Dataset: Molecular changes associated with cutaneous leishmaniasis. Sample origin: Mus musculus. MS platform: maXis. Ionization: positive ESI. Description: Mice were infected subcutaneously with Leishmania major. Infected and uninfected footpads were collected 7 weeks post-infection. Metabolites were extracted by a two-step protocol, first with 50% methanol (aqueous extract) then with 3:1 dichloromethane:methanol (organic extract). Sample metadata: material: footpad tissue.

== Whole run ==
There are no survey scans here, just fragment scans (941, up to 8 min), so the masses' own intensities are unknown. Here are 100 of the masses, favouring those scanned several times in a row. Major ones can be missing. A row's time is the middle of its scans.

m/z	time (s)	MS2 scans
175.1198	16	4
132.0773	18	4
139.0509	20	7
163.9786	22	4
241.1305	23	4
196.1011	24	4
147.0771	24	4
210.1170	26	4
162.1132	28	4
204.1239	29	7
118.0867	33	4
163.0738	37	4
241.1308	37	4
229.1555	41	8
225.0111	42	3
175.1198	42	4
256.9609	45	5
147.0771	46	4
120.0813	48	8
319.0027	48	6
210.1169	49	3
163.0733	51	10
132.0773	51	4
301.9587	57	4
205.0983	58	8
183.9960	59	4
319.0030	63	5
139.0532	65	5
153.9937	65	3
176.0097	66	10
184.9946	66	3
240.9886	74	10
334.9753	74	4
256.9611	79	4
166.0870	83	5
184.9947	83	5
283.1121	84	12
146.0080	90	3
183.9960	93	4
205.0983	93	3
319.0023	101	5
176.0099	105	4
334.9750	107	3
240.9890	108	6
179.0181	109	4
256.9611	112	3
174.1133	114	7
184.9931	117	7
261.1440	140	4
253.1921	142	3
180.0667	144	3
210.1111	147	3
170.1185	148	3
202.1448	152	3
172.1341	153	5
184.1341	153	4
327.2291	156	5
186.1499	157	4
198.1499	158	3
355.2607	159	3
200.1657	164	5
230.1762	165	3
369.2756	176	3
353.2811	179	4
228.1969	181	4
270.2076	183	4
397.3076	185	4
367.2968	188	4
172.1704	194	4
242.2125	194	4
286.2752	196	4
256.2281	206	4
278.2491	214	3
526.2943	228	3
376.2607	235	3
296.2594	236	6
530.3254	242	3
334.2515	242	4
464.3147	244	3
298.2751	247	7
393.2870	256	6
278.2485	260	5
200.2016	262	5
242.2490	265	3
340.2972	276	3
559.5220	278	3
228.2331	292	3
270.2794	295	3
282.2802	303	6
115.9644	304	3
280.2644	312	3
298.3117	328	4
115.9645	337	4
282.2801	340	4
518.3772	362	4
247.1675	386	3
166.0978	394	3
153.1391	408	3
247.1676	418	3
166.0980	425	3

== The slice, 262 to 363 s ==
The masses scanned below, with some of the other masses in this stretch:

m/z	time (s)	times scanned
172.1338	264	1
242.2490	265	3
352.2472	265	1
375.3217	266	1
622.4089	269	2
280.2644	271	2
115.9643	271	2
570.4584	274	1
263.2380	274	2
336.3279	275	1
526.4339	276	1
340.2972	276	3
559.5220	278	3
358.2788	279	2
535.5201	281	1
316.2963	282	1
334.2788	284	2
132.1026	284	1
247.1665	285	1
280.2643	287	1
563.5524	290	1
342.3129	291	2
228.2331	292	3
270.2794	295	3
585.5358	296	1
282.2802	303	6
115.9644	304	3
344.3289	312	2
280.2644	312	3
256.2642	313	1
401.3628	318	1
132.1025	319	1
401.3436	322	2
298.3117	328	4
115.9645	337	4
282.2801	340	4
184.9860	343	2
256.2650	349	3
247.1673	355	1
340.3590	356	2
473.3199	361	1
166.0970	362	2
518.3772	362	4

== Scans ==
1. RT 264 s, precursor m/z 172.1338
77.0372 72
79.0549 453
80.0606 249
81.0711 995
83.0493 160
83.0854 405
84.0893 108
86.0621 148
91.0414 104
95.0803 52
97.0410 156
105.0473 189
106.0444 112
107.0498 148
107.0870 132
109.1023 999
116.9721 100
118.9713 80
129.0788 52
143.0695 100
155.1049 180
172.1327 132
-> Likely formula C9H17NO2 ([M+H]+, ion C9H18NO2+). Estimated probability 0.91.
Possible structures for C9H17NO2 [M+H]+ (probability):
  4-(2-aminoethyl)cyclohexane-1-carboxylic acid, NCCC1CCC(C(=O)O)CC1, p=0.11
  other, p=0.89
Assigned peaks:
  m/z 77.0372 C6H5+
  m/z 79.0549 C6H7+
  m/z 81.0711 C6H9+ (C3H9NO2 lost)
  m/z 83.0493 C5H7O+ (C4H11NO lost)
  m/z 83.0854 C6H11+ (C3H7NO2 lost)
  m/z 86.0621 C4H8NO+ (C5H10O lost)
  m/z 107.0870 C8H11+
  m/z 109.1023 C8H13+ (CH5NO2 lost)
  m/z 172.1327 C9H18NO2+ precursor

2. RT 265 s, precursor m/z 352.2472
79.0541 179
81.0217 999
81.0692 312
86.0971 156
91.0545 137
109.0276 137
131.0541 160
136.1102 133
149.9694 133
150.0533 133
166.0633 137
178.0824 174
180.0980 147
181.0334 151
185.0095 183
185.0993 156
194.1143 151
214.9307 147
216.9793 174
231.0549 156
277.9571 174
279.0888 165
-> Best ion formula, uncertain: C20H34NO4+. Some main peaks are unassigned, so the spectrum may be mixed.

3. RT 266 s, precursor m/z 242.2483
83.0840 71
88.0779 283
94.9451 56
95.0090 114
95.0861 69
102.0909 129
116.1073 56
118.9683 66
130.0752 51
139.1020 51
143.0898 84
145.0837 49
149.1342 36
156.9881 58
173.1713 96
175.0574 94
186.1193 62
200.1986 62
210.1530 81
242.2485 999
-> Best ion formula, uncertain: C15H32NO+. A better scan would help confirm this.

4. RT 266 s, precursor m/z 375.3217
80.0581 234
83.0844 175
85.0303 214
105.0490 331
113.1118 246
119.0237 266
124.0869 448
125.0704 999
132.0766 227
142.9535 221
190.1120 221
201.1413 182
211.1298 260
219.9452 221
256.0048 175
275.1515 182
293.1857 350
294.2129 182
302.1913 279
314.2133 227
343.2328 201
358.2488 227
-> Small ions: 85.0303 C4H5O2+, 83.0844 C6H11+.

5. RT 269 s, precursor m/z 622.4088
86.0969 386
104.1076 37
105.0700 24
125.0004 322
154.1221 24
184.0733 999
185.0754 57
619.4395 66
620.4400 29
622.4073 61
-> Likely formula C31H61NO9P ([M]+, ion C31H61NO9P+). Estimated probability 0.94. Likely class: Glycerophospholipids.
Assigned peaks:
  m/z 86.0969 C5H12N+
  m/z 125.0004 C2H6O4P+
  m/z 184.0733 C5H15NO4P+
  m/z 622.4073 C31H61NO9P+ precursor

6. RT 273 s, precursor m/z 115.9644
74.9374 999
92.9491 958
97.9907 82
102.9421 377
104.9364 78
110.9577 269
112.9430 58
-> Reads as inorganic or metal-containing ion. Estimated probability 0.80.

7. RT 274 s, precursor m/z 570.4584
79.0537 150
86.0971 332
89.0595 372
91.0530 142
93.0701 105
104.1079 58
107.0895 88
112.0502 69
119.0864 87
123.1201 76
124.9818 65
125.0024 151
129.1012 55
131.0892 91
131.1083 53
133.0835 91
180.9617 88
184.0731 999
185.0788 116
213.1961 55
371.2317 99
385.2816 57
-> Small ions: 104.1079 C5H14NO+, 89.0595 C4H9O2+, 86.0971 C5H12N+. Often a marker: 89.0595 (polyethylene glycol unit); isomers are possible.

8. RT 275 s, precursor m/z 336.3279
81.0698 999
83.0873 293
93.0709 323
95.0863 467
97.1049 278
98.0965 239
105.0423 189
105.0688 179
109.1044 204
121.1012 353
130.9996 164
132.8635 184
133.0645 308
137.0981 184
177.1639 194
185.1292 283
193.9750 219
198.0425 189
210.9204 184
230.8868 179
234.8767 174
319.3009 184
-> Candidate ion formulas, none certain: C22H42NO+ 0.60. If right, neutral C22H41NO, [M+H]+. If C22H42NO+: peaks explained: 319.3009 C22H39O+, 177.1639 C13H21+, 137.0981 C9H13O+, 121.1012 C9H13+, 105.0688 C8H9+, 98.0965 C6H12N+, 95.0863 C7H11+, 93.0709 C7H9+, 83.0873 C6H11+, 81.0698 C6H9+. Neutral losses: NH3 to 319.3009.

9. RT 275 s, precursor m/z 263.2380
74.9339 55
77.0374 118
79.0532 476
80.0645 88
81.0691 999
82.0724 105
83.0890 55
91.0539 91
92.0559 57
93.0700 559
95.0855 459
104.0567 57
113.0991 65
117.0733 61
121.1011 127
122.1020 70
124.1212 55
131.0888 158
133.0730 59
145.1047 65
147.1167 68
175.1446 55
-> Ion formula C18H31O+; adduct and structure open. Estimated probability 1.00.
Assigned peaks:
  m/z 77.0374 C6H5+ (C12H26O lost)
  m/z 79.0532 C6H7+ (C12H24O lost)
  m/z 81.0691 C6H9+ (C12H22O lost)
  m/z 91.0539 C7H7+ (C11H24O lost)
  m/z 93.0700 C7H9+ (C11H22O lost)
  m/z 95.0855 C7H11+ (C11H20O lost)
  m/z 121.1011 C9H13+ (C9H18O lost)
  m/z 147.1167 C11H15+ (C7H16O lost)

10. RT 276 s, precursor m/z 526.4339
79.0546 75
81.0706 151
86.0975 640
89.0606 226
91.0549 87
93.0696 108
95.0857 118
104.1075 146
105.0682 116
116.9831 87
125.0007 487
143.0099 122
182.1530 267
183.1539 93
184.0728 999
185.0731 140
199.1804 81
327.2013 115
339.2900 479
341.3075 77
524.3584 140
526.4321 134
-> Small ions: 104.1075 C5H14NO+, 89.0606 C4H9O2+, 86.0975 C5H12N+, 81.0706 C6H9+. Often a marker: 89.0606 (polyethylene glycol unit); isomers are possible.

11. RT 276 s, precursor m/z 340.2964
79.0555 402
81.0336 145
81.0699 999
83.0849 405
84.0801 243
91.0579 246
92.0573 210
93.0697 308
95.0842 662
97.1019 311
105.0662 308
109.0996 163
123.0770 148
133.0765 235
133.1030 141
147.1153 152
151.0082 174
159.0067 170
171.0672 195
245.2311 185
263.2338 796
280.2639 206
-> Candidate ion formulas, none certain: C19H38N3O2+ 0.27. Small ions: 97.1019 C7H13+, 84.0801 C5H10N+, 83.0849 C6H11+, 79.0555 C6H7+. Often a marker: 84.0801 (lysine or pipecolate immonium); isomers are possible.

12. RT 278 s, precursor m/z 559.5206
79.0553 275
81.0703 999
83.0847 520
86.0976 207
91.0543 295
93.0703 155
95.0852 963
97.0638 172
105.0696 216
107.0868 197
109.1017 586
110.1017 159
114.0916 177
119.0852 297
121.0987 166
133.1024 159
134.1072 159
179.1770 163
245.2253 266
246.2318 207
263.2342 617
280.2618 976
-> Ion formula C36H67N2O2+; adduct and structure open. Estimated probability 0.99.
Assigned peaks:
  m/z 79.0553 C6H7+
  m/z 81.0703 C6H9+
  m/z 83.0847 C6H11+
  m/z 86.0976 C5H12N+
  m/z 91.0543 C7H7+
  m/z 93.0703 C7H9+
  m/z 95.0852 C7H11+
  m/z 97.0638 C6H9O+
  m/z 105.0696 C8H9+
  m/z 107.0868 C8H11+
  m/z 109.1017 C8H13+
  m/z 114.0916 C6H12NO+
  m/z 119.0852 C9H11+
  m/z 121.0987 C4H13N2O2+
  m/z 133.1024 C10H13+
  m/z 280.2618 C18H34NO+

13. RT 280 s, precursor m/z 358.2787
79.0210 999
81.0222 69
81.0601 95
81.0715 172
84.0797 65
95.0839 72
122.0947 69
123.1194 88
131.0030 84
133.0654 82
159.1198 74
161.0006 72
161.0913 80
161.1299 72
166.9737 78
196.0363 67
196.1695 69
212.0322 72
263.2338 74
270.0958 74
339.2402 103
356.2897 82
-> Best ion formula, uncertain: C20H40NO2S+. This spectrum alone may not be enough to confirm it. Estimated probability 0.52.
Assigned peaks:
  m/z 79.0210 C2H7OS+
  m/z 81.0715 C6H9+
  m/z 84.0797 C5H10N+
  m/z 95.0839 C7H11+
  m/z 122.0947 C8H12N+
  m/z 133.0654 C9H9O+
  m/z 159.1198 C9H19S+ (C11H21NO2 lost)
  m/z 196.1695 C12H22NO+ (C8H18OS lost)

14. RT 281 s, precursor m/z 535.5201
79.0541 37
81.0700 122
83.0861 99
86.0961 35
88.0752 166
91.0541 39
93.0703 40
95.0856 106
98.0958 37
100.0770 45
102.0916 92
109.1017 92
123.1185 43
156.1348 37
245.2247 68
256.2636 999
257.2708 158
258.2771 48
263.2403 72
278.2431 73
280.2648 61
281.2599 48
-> Candidate ion formulas, none certain: C34H67N2O2+ 0.69. If C34H67N2O2+: peaks explained: 281.2599 C17H33N2O+, 280.2648 C18H34NO+, 263.2403 C18H31O+, 256.2636 C16H34NO+, 123.1185 C9H15+, 109.1017 C8H13+, 102.0916 C5H12NO+, 100.0770 C5H10NO+, 95.0856 C7H11+, 93.0703 C7H9+, 88.0752 C4H10NO+, 83.0861 C6H11+, 81.0700 C6H9+.

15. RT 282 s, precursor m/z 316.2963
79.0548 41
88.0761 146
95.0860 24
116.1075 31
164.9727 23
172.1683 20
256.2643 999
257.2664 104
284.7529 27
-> Candidate ion formulas, none certain: C17H38N3O2+ 0.22. Small ions: 88.0761 C4H10NO+.

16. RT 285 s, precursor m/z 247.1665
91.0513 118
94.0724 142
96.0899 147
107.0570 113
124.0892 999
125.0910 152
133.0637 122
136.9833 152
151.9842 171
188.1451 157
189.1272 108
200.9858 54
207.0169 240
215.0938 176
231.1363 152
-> The ion at 124.0892 would be the monomer if this is a proton-bound dimer. Candidate ion formulas, none certain: C16H23O2+ 0.19.

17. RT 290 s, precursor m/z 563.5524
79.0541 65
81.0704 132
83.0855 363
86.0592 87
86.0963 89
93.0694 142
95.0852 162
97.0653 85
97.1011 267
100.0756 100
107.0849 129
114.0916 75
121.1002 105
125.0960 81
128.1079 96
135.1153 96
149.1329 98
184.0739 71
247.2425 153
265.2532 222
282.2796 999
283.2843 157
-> Ion formula C36H71N2O2+; adduct and structure open. Estimated probability 1.00. Likely class: Fatty Acyls.
Assigned peaks:
  m/z 79.0541 C6H7+
  m/z 81.0704 C6H9+
  m/z 83.0855 C6H11+
  m/z 86.0592 C4H8NO+
  m/z 86.0963 C5H12N+
  m/z 93.0694 C7H9+
  m/z 95.0852 C7H11+
  m/z 97.0653 C6H9O+
  m/z 97.1011 C7H13+
  m/z 100.0756 C5H10NO+
  m/z 107.0849 C8H11+
  m/z 114.0916 C6H12NO+
  m/z 121.1002 C9H13+
  m/z 125.0960 C8H13O+
  m/z 128.1079 C7H14NO+
  m/z 135.1153 C10H15+
  m/z 149.1329 C11H17+
  m/z 247.2425 C18H31+
  m/z 265.2532 C18H33O+
  m/z 282.2796 C18H36NO+

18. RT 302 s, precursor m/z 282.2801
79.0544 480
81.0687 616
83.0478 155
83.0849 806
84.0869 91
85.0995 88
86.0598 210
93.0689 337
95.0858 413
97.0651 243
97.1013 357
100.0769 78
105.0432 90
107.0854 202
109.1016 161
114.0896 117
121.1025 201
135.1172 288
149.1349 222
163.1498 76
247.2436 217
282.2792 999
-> Tentative: FA 18:1 amide (C18H35NO, [M+H]+). Belongs to fatty acid amide.
Assigned peaks:
  m/z 79.0544 C6H7+
  m/z 81.0687 C6H9+
  m/z 83.0849 C6H11+ (C12H25NO lost)
  m/z 85.0995 C6H13+ (C12H23NO lost)
  m/z 86.0598 C4H8NO+ (C14H28 lost)
  m/z 93.0689 C7H9+
  m/z 95.0858 C7H11+ (C11H25NO lost)
  m/z 97.1013 C7H13+ (C11H23NO lost)
  m/z 100.0769 C5H10NO+ (C13H26 lost)
  m/z 107.0854 C8H11+
  m/z 109.1016 C8H13+ (C10H23NO lost)
  m/z 121.1025 C9H13+
  m/z 135.1172 C10H15+
  m/z 247.2436 C18H31+ (H2O + NH3 lost)
  m/z 282.2792 C18H36NO+ precursor

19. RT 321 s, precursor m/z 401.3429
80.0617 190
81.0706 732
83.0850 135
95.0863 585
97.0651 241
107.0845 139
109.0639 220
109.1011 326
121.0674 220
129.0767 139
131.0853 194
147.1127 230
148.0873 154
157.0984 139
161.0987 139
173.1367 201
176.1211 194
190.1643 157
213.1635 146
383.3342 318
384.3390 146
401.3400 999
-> Ion formula C27H45O2+; adduct and structure open. Estimated probability 0.99. Likely class: Steroids and steroid derivatives.
Possible structures for C27H44O2 [M+H]+ (probability):
  alfacalcidol, C=C1C(=CC=C2CCCC3(C)C2CCC3C(C)CCCC(C)C)CC(O)CC1O, p=0.25
  7-Oxocholesterol, CC(C)CCCC(C)C1CCC2C3C(=O)C=C4CC(O)CCC4(C)C3CCC12C, p=0.05
  25-epoxycholesterol, CC(CCC1OC1(C)C)C1CCC2C3CC=C4CC(O)CCC4(C)C3CCC12C, p=0.03
  other, p=0.67
Assigned peaks:
  m/z 81.0706 C6H9+
  m/z 83.0850 C6H11+
  m/z 95.0863 C7H11+
  m/z 97.0651 C6H9O+
  m/z 107.0845 C8H11+
  m/z 109.0639 C7H9O+
  m/z 109.1011 C8H13+
  m/z 131.0853 C10H11+
  m/z 213.1635 C16H21+ (C11H24O2 lost)
  m/z 383.3342 C27H43O+ (H2O lost)
  m/z 401.3400 C27H45O2+ precursor

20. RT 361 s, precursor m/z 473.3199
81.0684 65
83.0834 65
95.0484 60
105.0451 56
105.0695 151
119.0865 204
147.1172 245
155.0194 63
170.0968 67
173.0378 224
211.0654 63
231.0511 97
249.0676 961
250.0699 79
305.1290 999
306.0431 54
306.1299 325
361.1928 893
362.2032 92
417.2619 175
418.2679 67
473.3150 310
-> Likely formula C29H45O3P ([M+H]+, ion C29H46O3P+). Estimated probability 0.89. Likely class: Benzene and substituted derivatives.
Possible structures for C29H45O3P [M+H]+ (probability):
  CC(C)(C)c1ccc(OP(C)(=O)Oc2ccc(C(C)(C)C)cc2C(C)(C)C)c(C(C)(C)C)c1, p=0.25
  bis(2,4-ditert-butylphenyl) methyl phosphite, COP(Oc1ccc(C(C)(C)C)cc1C(C)(C)C)Oc1ccc(C(C)(C)C)cc1C(C)(C)C, p=0.14
  Cc1cc(C(C)(C)C)c(OP(O)Oc2ccc(C(C)(C)C)cc2C(C)(C)C)c(C(C)(C)C)c1, p=0.11
  other, p=0.50
Assigned peaks:
  m/z 81.0684 C6H9+
  m/z 105.0695 C8H9+
  m/z 119.0865 C9H11+
  m/z 147.1172 C11H15+
  m/z 305.1290 C17H22O3P+ (C12H24 lost)
  m/z 361.1928 C21H30O3P+ (C8H16 lost)
  m/z 473.3150 C29H46O3P+ precursor

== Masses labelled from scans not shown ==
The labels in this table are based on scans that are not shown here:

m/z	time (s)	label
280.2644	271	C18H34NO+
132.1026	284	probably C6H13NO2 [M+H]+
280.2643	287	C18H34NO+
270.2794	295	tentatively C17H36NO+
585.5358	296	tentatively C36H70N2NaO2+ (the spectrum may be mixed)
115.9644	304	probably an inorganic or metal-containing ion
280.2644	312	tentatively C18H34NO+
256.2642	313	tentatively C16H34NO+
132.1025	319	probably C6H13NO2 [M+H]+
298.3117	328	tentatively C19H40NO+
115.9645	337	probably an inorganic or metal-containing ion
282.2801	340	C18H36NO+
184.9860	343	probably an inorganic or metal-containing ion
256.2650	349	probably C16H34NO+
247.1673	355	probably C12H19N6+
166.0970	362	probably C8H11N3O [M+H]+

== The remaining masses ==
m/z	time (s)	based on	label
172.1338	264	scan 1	probably C9H17NO2 [M+H]+
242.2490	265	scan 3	tentatively C15H32NO+
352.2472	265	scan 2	tentatively C20H34NO4+ (the spectrum may be mixed)
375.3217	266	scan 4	unknown
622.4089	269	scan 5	probably C31H61NO9P [M]+
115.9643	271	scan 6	probably an inorganic or metal-containing ion
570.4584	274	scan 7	unknown
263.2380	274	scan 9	C18H31O+
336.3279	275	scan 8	unknown
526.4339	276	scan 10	unknown
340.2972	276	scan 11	unknown
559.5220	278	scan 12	C36H67N2O2+
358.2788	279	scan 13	tentatively C20H40NO2S+
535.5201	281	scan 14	unknown
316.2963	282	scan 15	unknown
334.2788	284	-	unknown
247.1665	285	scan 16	unknown
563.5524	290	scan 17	C36H71N2O2+
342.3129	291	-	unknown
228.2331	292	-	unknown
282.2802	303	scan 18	tentatively FA 18:1 amide or an isomer, C18H35NO [M+H]+, usually a lab contaminant
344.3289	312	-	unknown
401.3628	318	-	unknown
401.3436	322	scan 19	C27H45O2+
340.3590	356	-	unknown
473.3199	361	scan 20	probably C29H45O3P [M+H]+
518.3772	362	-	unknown